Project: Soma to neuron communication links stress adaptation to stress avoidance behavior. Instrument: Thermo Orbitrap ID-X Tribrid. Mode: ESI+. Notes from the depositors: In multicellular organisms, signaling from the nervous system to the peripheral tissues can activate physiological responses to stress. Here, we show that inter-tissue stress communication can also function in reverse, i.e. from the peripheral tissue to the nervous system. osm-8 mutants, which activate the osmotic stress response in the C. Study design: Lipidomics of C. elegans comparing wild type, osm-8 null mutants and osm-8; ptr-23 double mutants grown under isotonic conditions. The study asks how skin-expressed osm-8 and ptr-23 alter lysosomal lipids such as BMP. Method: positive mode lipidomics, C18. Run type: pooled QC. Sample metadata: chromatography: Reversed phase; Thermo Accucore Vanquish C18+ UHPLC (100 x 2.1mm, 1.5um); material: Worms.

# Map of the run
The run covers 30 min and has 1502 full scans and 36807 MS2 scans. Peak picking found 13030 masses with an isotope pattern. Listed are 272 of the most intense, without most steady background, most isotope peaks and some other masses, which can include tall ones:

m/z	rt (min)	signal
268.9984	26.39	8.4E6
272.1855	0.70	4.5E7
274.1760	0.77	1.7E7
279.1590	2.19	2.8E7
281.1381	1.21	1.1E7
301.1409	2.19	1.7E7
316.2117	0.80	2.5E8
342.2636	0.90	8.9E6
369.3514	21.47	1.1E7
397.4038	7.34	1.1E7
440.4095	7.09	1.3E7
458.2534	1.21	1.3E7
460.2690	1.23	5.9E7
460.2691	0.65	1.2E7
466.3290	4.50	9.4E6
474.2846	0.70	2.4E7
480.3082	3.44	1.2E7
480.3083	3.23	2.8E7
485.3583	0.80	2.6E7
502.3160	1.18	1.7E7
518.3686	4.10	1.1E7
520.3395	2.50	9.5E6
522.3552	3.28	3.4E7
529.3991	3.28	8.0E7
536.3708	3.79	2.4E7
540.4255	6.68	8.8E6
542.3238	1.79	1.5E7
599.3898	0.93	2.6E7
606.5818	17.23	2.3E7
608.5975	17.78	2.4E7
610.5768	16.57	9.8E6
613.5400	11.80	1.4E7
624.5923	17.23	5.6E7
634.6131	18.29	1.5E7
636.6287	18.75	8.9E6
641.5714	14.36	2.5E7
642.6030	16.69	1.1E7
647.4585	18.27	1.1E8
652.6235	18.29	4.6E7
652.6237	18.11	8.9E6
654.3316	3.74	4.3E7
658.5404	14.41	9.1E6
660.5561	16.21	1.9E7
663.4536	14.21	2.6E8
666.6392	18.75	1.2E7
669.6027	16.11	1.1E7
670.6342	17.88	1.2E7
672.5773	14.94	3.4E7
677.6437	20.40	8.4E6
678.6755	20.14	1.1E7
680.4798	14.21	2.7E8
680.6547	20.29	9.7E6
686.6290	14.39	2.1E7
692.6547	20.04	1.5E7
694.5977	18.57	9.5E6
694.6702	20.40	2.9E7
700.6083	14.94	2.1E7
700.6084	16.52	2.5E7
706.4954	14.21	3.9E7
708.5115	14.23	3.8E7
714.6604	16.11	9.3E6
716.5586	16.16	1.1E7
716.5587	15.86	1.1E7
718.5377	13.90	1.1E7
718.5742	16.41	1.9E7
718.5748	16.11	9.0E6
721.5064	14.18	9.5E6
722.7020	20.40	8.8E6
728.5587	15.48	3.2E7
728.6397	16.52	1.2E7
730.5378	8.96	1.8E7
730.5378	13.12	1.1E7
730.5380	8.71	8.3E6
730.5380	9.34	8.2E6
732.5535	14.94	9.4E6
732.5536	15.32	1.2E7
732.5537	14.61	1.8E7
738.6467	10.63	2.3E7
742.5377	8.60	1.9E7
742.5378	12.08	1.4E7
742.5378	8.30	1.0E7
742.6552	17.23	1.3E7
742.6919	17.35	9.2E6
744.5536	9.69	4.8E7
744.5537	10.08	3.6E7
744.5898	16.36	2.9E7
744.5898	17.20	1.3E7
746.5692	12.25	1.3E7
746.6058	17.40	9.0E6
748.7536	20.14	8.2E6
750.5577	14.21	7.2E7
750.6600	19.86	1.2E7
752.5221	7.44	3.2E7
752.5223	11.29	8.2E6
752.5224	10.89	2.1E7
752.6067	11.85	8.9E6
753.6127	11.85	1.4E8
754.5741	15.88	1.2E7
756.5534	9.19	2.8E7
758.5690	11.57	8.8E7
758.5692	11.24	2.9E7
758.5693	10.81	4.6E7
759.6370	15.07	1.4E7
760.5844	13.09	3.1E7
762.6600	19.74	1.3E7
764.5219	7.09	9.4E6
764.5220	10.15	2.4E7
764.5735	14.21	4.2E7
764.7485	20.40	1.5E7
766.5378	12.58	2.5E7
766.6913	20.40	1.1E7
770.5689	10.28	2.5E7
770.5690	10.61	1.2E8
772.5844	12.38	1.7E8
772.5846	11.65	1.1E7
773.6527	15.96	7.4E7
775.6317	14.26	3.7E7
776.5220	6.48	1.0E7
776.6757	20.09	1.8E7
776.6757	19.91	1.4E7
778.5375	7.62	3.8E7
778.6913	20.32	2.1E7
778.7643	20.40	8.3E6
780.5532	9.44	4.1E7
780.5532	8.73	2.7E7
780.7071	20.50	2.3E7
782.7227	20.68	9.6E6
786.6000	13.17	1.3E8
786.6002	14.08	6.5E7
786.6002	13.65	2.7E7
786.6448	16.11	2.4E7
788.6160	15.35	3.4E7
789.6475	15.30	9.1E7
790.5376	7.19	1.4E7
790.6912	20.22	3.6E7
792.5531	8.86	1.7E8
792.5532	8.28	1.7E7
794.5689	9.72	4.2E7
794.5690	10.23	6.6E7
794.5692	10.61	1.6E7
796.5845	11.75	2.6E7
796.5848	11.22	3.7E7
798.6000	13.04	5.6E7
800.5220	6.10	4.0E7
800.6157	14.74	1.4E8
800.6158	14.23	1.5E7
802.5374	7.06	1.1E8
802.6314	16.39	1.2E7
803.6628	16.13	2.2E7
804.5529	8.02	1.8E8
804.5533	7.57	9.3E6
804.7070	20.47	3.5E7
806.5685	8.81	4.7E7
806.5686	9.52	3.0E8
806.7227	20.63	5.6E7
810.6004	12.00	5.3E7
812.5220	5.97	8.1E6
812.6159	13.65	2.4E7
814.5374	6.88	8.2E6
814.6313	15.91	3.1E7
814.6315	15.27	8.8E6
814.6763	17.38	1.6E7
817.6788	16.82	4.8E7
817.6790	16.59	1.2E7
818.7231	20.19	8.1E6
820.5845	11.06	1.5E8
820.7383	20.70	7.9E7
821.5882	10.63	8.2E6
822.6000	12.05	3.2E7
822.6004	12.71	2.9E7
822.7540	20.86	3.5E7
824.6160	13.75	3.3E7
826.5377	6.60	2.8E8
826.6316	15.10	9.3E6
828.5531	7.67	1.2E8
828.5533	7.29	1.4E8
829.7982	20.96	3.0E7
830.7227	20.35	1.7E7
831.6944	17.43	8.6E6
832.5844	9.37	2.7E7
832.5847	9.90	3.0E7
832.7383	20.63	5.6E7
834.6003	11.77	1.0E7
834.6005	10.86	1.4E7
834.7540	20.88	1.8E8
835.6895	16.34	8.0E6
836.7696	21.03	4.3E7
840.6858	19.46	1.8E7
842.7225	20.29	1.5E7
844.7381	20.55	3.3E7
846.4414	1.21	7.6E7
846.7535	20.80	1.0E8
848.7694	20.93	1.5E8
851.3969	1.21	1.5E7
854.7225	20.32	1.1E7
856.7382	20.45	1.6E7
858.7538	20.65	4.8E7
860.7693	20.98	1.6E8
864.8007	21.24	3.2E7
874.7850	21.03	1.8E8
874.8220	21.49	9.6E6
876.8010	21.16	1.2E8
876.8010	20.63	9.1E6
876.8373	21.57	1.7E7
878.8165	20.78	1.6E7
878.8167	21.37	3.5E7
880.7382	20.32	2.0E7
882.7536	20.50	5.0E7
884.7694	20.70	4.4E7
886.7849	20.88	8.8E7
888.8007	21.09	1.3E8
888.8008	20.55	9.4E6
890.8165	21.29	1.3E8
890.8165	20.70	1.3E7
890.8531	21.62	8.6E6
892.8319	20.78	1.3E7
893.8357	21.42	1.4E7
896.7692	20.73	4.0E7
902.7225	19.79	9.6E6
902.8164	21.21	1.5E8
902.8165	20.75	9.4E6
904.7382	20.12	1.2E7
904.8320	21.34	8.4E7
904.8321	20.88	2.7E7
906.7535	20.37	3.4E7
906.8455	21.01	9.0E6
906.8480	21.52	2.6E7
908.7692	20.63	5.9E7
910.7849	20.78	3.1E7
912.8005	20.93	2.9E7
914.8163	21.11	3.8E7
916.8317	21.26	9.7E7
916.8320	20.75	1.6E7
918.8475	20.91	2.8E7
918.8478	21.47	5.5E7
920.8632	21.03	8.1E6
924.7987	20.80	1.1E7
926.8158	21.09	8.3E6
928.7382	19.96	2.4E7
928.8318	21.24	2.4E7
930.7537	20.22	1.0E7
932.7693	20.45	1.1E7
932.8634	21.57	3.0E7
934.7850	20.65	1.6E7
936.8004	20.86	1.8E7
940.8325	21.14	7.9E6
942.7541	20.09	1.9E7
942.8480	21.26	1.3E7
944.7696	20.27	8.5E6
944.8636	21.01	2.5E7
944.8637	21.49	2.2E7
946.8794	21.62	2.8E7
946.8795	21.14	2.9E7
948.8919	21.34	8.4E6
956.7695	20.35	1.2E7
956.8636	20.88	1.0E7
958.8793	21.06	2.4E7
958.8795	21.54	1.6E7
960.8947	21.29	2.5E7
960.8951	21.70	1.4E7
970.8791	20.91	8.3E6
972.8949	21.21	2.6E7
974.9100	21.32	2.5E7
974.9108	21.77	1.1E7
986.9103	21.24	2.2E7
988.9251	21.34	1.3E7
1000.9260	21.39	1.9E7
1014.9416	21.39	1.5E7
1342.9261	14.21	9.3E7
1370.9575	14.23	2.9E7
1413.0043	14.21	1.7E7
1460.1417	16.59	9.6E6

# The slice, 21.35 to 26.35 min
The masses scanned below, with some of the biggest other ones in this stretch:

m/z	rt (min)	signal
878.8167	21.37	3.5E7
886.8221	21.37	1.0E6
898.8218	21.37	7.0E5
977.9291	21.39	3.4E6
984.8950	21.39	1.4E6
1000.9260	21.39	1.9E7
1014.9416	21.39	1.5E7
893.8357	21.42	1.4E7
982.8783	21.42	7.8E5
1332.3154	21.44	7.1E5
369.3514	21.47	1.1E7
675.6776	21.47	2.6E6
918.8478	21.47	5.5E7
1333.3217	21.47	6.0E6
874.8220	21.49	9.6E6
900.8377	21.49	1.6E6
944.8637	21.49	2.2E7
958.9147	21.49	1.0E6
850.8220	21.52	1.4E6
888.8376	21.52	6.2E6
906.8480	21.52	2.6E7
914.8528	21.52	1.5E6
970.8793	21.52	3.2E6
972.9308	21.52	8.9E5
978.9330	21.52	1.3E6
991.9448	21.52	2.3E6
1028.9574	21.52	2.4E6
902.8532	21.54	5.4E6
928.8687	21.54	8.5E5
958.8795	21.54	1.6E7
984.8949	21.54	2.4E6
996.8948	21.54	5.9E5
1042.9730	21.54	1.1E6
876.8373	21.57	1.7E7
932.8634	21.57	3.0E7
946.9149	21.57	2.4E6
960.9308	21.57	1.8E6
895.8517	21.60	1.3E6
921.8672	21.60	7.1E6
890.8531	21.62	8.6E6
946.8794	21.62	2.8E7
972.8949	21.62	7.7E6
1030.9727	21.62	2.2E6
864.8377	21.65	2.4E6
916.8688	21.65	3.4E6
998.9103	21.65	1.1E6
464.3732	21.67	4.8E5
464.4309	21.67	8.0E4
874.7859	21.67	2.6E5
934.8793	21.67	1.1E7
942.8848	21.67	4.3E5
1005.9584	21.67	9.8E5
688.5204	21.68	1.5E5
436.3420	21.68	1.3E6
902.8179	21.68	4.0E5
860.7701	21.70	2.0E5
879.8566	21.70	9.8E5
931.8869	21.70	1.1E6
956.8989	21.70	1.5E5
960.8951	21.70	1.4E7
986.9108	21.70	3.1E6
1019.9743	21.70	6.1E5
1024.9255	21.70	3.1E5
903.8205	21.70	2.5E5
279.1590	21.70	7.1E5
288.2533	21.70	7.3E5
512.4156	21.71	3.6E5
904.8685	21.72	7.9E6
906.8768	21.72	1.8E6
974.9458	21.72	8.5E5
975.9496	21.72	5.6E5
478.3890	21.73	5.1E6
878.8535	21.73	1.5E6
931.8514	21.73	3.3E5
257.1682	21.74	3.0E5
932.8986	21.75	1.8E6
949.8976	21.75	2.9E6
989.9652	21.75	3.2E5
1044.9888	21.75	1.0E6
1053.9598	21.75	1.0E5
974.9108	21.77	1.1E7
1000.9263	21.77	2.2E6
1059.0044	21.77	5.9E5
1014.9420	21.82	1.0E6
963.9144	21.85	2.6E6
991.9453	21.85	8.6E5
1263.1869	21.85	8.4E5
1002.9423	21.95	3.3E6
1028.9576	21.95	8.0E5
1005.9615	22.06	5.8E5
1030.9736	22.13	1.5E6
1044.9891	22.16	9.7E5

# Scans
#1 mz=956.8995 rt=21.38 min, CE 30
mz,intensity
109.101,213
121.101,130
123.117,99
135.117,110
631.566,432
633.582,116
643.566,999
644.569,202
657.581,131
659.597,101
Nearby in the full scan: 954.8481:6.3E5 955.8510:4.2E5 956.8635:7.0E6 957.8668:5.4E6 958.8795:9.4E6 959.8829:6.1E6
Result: Best ion formula, uncertain: C62H118NO5+. Another ion of the same compound would help confirm this. The spectrum may be mixed.
Peak formulas, by exact mass:
659.597 = C43H79O4+
657.581 = C43H77O4+
643.566 = C42H75O4+
633.582 = C41H77O4+
631.566 = C41H75O4+
135.117 = C10H15+
123.117 = C9H15+
121.101 = C9H13+
109.101 = C8H13+

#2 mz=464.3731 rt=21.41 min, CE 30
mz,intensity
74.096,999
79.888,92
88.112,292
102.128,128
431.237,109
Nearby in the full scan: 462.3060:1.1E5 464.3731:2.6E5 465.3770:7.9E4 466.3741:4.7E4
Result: Composition C28H50NO4+; not identified further.
Peak formulas, by exact mass:
102.128 = C6H16N+
88.112 = C5H14N+
74.096 = C4H12N+

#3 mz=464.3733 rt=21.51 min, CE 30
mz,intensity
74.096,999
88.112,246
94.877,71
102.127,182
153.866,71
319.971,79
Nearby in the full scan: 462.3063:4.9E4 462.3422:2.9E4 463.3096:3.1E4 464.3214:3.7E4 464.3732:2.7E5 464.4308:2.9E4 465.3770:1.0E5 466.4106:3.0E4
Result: Composition C28H50NO4+; not identified further.
Peak formulas, by exact mass:
102.127 = C6H16N+
88.112 = C5H14N+
74.096 = C4H12N+

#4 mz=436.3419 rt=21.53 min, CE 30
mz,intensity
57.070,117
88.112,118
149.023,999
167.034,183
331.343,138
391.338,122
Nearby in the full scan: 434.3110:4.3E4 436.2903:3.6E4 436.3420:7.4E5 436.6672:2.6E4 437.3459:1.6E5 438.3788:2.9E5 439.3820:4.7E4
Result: Likely formula C26H42O4 ([M+NH4]+, ion C26H46NO4+).
Structure candidates for C26H42O4 [M+NH4]+, most likely first:
10% Dinonyl phthalate, CCCCCCCCCOC(=O)c1ccccc1C(=O)OCCCCCCCCC
5% bis(2-ethylheptyl) benzene-1,2-dicarboxylate, CCCCCC(CC)COC(=O)c1ccccc1C(=O)OCC(CC)CCCCC
5% Di(2,6-dimethyl-4-heptyl) phthalate, CC(C)CC(CC(C)C)OC(=O)c1ccccc1C(=O)OC(CC(C)C)CC(C)C
4% dinonan-2-yl benzene-1,3-dicarboxylate, CCCCCCCC(C)OC(=O)c1cccc(C(=O)OC(C)CCCCCCC)c1
76% not listed
Peak formulas, by exact mass:
167.034 = C8H7O4+
149.023 = C8H5O3+
57.070 = C4H9+

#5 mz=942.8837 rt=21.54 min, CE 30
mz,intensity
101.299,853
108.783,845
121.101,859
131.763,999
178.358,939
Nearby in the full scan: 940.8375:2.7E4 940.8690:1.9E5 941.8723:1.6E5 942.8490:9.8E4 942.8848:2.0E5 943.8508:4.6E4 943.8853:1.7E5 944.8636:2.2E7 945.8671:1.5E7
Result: Best ion formula, uncertain: C61H116NO5+. Another ion of the same compound would help confirm this. Much of the strong signal is not assigned to this ion.

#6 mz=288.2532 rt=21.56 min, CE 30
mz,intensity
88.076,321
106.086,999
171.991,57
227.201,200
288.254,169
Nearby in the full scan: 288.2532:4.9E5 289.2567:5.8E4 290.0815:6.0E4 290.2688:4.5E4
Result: [M+H]+ of C16H33NO3: Lauryl diethanolamide, CCCCCCCCCCCC(=O)N(CCO)CCO, or an isomer much like it.
Structure candidates for C16H33NO3 [M+H]+, most likely first:
16% Lauryl diethanolamide, CCCCCCCCCCCC(=O)N(CCO)CCO
84% not listed
Peak formulas, by exact mass:
288.254 = precursor
227.201 = C14H27O2+
106.086 = C4H12NO2+
88.076 = C4H10NO+

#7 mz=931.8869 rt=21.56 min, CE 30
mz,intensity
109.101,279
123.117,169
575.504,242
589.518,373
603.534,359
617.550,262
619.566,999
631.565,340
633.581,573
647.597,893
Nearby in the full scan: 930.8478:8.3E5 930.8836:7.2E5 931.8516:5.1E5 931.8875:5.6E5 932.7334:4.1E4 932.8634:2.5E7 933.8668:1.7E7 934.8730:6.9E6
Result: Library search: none. Formula: undetermined. Low-mass fragments fit 123.117 C9H15+, 109.101 C8H13+.

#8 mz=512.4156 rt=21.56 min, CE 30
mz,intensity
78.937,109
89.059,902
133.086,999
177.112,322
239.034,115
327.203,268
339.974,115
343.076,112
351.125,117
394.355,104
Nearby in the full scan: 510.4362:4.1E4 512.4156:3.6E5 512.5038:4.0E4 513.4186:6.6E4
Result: Likely formula C26H54O8 ([M+NH4]+, ion C26H58NO8+). Class: Organooxygen compounds.
Peak formulas, by exact mass:
177.112 = C8H17O4+
133.086 = C6H13O3+
89.059 = C4H9O2+

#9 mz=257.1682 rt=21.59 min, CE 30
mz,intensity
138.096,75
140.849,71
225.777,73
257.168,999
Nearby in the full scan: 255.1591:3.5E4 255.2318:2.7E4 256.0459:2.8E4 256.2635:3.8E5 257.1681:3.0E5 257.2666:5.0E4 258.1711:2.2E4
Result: Composition C13H25N2OS+; not identified further. This scan alone may not settle the call.

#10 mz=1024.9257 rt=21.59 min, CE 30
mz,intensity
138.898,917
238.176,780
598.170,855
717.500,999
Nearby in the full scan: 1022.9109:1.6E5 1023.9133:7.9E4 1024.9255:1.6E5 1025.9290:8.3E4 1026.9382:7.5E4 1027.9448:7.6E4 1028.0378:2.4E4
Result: Best ion formula, uncertain: C66H122NO6+. This scan alone may not settle the call. Much of the strong signal is not assigned to this ion.

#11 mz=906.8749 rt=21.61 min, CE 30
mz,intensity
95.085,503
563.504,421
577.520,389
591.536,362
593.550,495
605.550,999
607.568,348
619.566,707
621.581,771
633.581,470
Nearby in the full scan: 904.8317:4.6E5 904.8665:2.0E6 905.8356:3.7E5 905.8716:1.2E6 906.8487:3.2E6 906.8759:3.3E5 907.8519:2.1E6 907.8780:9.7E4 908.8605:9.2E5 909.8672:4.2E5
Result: Best ion formula, uncertain: C58H114NO5+. The spectrum may be mixed.

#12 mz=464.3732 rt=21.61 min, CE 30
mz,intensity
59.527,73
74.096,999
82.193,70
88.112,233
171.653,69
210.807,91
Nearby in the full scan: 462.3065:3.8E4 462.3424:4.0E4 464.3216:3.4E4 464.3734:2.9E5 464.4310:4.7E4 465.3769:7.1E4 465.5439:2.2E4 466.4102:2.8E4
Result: Composition C28H50NO4+; not identified further.
Peak formulas, by exact mass:
88.112 = C5H14N+
74.096 = C4H12N+

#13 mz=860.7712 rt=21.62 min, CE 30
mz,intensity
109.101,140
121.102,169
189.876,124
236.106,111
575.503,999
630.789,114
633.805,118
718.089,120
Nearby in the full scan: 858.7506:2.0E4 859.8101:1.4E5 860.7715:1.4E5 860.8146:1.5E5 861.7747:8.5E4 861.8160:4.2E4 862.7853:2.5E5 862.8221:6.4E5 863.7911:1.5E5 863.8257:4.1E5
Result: Likely formula C54H98O6 ([M+NH4]+, ion C54H102NO6+). Class: Glycerolipids. This scan alone may not settle the call. The spectrum may be mixed.
Peak formulas, by exact mass:
575.503 = C37H67O4+
236.106 = C16H14NO+
109.101 = C8H13+

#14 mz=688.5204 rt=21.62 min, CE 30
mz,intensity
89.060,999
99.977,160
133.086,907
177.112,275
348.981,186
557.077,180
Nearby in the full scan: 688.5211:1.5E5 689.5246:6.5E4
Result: Tentatively CCCCCCCCCCCCOCCOCCOCCOCCOCCOCCOCCOCCOCCOCCOCCO or a related isomer (C34H70O12, [M+NH4]+). Class: Organooxygen compounds.
Peak formulas, by exact mass:
177.112 = C8H17O4+
133.086 = C6H13O3+
89.060 = C4H9O2+

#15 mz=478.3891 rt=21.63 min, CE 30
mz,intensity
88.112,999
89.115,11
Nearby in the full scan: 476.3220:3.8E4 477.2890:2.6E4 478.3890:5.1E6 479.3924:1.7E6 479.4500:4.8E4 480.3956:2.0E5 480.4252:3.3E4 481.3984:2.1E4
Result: Best ion formula, uncertain: C29H52NO4+.
Peak formulas, by exact mass:
88.112 = C5H14N+

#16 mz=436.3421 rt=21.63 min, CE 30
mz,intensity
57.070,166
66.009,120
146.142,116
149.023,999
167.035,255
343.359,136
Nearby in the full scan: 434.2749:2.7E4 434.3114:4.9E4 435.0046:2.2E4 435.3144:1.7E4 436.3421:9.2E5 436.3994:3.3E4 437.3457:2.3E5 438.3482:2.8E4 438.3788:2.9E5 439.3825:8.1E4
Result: Likely formula C26H42O4 ([M+NH4]+, ion C26H46NO4+). This scan alone may not settle the call.
Peak formulas, by exact mass:
149.023 = C8H5O3+
57.070 = C4H9+

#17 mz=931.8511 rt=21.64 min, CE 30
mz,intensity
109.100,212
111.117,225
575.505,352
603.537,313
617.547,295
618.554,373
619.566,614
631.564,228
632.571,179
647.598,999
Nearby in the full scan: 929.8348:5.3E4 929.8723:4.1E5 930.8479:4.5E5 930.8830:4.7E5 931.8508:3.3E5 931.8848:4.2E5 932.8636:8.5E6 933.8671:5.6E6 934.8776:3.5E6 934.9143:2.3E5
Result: Best ion formula, uncertain: C59H112NO6+. The spectrum may be mixed.

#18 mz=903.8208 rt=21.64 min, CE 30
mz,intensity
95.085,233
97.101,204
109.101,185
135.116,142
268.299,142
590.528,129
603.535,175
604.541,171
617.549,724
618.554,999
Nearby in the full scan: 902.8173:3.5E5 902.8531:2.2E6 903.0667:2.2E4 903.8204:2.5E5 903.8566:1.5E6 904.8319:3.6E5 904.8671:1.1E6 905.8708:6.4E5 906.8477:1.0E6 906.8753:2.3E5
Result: Composition C57H108NO6+; not identified further. The selected precursor is its M+1 isotope peak. The spectrum may be mixed.

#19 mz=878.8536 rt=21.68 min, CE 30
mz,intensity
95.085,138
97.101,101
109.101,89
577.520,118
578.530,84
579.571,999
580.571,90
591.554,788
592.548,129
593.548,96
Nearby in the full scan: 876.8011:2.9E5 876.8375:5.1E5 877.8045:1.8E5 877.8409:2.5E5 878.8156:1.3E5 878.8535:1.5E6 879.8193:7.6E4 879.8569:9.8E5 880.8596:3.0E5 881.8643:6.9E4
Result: Likely formula C56H108O5 ([M+NH4]+, ion C56H112NO5+).
Peak formulas, by exact mass:
593.548 = C38H73O4+
579.571 = C38H75O3+
109.101 = C8H13+
97.101 = C7H13+
95.085 = C7H11+

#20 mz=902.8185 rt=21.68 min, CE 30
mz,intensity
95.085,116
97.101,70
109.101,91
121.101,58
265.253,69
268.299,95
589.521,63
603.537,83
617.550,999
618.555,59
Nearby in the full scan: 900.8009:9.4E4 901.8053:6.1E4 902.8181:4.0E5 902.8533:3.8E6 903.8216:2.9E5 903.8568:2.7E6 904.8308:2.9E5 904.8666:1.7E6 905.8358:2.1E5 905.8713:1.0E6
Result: Best ion formula, uncertain: C57H108NO6+.
Peak formulas, by exact mass:
617.550 = C40H73O4+
268.299 = C18H38N+
265.253 = C18H33O+
121.101 = C9H13+
109.101 = C8H13+
97.101 = C7H13+
95.085 = C7H11+

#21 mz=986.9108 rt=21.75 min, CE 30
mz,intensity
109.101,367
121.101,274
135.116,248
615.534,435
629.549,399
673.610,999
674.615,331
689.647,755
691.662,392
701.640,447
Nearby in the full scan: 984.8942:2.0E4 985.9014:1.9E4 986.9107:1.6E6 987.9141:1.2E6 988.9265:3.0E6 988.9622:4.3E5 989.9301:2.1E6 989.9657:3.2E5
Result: triacylglycerol; TG 60:3; C63H116O6; [M+NH4]+.
Peak formulas, by exact mass:
673.610 = C44H81O4+
629.549 = C41H73O4+
615.534 = C40H71O4+
135.116 = C10H15+
121.101 = C9H13+
109.101 = C8H13+

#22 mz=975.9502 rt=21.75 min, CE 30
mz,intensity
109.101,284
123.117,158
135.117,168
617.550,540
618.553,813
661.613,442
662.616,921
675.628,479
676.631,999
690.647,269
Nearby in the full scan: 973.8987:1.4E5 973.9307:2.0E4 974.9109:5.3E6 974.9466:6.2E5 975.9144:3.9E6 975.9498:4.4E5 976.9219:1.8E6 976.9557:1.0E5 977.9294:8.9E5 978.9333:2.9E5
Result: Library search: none. Formula: undetermined. Low-mass fragments fit 135.117 C10H15+, 123.117 C9H15+, 109.101 C8H13+. The spectrum may be mixed.

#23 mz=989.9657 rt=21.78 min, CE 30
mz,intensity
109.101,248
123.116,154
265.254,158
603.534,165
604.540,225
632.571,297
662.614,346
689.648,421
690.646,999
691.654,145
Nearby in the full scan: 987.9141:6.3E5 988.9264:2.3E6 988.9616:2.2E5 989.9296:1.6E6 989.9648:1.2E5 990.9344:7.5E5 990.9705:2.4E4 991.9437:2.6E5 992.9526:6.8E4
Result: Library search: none. Formula: undetermined. Low-mass fragments fit 123.116 C9H15+, 109.101 C8H13+. The spectrum may be mixed.

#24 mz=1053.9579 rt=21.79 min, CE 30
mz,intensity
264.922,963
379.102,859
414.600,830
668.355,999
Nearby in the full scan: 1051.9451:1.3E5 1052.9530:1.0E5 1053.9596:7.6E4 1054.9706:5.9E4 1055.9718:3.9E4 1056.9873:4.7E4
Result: Best ion formula, uncertain: C68H126NO6+. The selected precursor is its M+1 isotope peak.

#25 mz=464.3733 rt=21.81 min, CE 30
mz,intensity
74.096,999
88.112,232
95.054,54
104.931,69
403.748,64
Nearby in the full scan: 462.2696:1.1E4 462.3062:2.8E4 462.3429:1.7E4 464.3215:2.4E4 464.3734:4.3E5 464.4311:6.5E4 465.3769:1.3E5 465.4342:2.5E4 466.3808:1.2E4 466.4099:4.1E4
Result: Composition C28H50NO4+; not identified further.
Peak formulas, by exact mass:
88.112 = C5H14N+
74.096 = C4H12N+

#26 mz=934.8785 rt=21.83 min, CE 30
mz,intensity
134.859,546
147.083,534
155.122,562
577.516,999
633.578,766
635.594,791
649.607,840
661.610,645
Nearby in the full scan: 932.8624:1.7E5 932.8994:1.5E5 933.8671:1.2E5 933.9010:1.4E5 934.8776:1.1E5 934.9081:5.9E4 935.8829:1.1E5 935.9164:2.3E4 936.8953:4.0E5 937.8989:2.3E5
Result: triacylglycerol; TG 56:1; C59H112O6; [M+NH4]+.
Peak formulas, by exact mass:
661.610 = C43H81O4+

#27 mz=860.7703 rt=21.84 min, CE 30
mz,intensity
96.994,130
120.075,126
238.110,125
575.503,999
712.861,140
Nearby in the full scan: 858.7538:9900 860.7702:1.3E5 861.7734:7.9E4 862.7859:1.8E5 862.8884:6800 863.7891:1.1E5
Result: Lipid: TG 51:3 (C54H98O6, [M+NH4]+).
Peak formulas, by exact mass:
575.503 = C37H67O4+

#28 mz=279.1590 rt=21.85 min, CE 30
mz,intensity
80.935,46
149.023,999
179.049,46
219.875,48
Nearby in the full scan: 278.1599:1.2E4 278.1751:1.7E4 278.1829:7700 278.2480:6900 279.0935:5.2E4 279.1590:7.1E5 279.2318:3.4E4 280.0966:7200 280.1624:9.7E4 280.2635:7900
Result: Composition C16H23O4+; not identified further.
Structure candidates for C16H22O4 [M+H]+, most likely first:
26% Dibutyl phthalate, CCCCOC(=O)c1ccccc1C(=O)OCCCC
6% Diisobutyl phthalate, CC(C)COC(=O)c1ccccc1C(=O)OCC(C)C
5% Octyl hydrogen phthalate, CCCCCCCCOC(=O)c1ccccc1C(=O)O
4% MEHP, CCCCC(CC)COC(=O)c1ccccc1C(=O)O
59% not listed
Peak formulas, by exact mass:
149.023 = C8H5O3+

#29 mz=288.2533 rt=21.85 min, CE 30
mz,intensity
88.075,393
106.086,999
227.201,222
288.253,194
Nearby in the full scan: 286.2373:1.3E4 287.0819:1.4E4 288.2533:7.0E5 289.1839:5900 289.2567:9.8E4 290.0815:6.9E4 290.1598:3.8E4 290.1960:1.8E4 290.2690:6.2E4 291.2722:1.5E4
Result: [M+H]+ of C16H33NO3: Lauryl diethanolamide, CCCCCCCCCCCC(=O)N(CCO)CCO, or an isomer much like it. Class: Fatty Acyls.
Structure candidates for C16H33NO3 [M+H]+, most likely first:
16% Lauryl diethanolamide, CCCCCCCCCCCC(=O)N(CCO)CCO
84% not listed
Peak formulas, by exact mass:
288.253 = precursor
106.086 = C4H12NO2+
88.075 = C4H10NO+

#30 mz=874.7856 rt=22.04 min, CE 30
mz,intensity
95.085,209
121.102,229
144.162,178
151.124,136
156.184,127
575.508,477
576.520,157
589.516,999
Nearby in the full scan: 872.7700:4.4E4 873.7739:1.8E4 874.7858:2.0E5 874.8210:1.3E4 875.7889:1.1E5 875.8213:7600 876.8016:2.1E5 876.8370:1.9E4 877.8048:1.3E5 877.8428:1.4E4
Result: Composition C55H104NO6+; not identified further.

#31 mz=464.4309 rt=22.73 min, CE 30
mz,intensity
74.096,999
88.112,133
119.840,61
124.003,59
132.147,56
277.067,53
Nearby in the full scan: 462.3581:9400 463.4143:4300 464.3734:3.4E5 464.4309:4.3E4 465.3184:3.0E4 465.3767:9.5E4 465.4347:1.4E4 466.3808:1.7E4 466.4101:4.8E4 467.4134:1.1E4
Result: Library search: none. Formula: undetermined. Low-mass fragments fit 88.112 C5H14N+, 74.096 C4H12N+. The spectrum may be mixed.

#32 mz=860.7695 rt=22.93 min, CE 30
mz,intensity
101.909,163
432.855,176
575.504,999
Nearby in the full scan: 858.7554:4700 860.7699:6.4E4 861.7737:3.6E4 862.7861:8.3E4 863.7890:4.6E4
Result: Likely formula C54H98O6 ([M+NH4]+, ion C54H102NO6+). Class: Glycerolipids.
Peak formulas, by exact mass:
575.504 = C37H67O4+

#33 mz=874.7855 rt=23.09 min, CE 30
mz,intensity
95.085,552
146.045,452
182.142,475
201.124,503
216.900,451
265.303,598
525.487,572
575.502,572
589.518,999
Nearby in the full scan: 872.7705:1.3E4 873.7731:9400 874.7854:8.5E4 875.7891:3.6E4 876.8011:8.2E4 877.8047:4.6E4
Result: Composition C55H104NO6+; not identified further.
Peak formulas, by exact mass:
589.518 = C38H69O4+
575.502 = C37H67O4+
525.487 = C33H65O4+
95.085 = C7H11+

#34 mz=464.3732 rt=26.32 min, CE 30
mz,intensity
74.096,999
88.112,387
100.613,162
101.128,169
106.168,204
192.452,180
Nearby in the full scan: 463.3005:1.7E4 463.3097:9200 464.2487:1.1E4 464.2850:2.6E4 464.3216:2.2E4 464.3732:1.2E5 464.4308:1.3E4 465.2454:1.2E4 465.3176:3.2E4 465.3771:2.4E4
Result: Composition C28H50NO4+; not identified further.
Peak formulas, by exact mass:
88.112 = C5H14N+
74.096 = C4H12N+

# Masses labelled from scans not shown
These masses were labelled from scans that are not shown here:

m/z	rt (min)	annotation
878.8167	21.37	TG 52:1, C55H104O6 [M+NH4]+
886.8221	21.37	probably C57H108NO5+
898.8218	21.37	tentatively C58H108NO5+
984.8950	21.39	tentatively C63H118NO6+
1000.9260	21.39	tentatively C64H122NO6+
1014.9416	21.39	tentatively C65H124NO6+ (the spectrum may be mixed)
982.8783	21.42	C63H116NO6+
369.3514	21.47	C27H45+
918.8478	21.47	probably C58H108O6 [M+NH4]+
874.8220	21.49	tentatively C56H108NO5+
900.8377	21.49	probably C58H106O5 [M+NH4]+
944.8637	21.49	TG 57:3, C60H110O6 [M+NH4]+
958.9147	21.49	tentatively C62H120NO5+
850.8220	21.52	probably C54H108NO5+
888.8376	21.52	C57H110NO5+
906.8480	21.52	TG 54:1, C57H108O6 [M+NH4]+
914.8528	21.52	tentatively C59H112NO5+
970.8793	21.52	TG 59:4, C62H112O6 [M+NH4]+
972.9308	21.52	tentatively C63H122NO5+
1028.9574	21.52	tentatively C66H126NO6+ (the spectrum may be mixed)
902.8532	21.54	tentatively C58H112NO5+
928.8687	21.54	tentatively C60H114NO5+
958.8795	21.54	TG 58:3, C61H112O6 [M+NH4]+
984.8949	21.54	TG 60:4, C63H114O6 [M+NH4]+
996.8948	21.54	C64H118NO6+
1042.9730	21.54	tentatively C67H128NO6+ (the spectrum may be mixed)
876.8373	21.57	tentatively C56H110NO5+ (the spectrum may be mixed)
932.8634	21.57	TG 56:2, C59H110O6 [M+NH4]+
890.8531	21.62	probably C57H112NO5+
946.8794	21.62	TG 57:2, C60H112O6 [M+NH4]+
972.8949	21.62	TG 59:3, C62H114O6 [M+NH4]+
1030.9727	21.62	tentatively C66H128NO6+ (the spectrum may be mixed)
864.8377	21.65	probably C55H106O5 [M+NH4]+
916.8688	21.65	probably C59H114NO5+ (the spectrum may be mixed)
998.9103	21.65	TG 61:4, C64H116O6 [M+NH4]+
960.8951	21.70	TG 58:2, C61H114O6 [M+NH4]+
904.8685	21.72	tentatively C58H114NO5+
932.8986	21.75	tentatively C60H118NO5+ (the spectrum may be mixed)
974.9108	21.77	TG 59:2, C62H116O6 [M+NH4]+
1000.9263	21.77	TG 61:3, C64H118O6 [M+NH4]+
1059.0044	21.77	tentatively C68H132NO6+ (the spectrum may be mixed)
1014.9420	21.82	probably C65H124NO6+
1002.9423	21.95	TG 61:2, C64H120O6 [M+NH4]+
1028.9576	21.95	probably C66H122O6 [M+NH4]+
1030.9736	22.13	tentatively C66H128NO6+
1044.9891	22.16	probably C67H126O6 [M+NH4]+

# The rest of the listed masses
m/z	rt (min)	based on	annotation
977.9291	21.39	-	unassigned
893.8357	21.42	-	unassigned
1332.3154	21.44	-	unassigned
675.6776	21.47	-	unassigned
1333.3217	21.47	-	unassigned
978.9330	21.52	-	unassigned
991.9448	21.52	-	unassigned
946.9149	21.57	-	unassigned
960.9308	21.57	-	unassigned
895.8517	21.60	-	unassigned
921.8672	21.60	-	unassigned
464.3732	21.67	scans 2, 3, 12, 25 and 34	C28H50NO4+
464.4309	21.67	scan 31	unassigned
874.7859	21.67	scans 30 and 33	probably C55H104NO6+
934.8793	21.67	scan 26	TG 56:1, C59H112O6 [M+NH4]+
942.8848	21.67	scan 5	tentatively C61H116NO5+ (the spectrum may be mixed)
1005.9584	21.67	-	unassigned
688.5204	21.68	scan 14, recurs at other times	tentatively CCCCCCCCCCCCOCCOCCOCCOCCOCCOCCOCCOCCOCCOCCOCCO or an isomer, C34H70O12 [M+NH4]+, usually a lab contaminant (perhaps background, or a peak's tail)
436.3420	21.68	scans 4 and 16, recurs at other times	probably C26H42O4 [M+NH4]+ (perhaps background, or a peak's tail)
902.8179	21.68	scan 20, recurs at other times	tentatively C57H108NO6+ (perhaps background, or a peak's tail)
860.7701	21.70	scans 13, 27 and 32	TG 51:3, C54H98O6 [M+NH4]+
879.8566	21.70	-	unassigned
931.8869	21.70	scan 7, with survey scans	probably an isotope peak of 930.8842
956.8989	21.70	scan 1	tentatively C62H118NO5+ (the spectrum may be mixed)
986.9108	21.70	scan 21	TG 60:3, C63H116O6 [M+NH4]+
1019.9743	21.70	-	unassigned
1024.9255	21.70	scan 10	tentatively C66H122NO6+ (the spectrum may be mixed)
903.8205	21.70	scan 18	perhaps an isotope peak of C57H108NO6+
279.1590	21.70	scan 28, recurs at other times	C16H23O4+ (perhaps background, or a peak's tail)
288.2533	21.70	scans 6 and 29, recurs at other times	Lauryl diethanolamide or an isomer, C16H33NO3 [M+H]+, usually a lab contaminant (perhaps background, or a peak's tail)
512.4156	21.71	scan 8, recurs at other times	probably C26H54O8 [M+NH4]+ (perhaps background, or a peak's tail)
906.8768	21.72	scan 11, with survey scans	probably an isotope peak of 904.8685
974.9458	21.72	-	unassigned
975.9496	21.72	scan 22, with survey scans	probably an isotope peak of 974.9458
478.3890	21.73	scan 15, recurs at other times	tentatively C29H52NO4+ (perhaps background, or a peak's tail)
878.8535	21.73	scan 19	probably C56H108O5 [M+NH4]+
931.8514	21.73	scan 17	perhaps an isotope peak of C59H112NO6+
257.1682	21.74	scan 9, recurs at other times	probably C13H25N2OS+ (perhaps background, or a peak's tail)
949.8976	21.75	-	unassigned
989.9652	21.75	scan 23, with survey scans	probably an isotope peak of 988.9617
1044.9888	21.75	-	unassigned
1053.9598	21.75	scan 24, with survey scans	probably an isotope peak of 1052.9553
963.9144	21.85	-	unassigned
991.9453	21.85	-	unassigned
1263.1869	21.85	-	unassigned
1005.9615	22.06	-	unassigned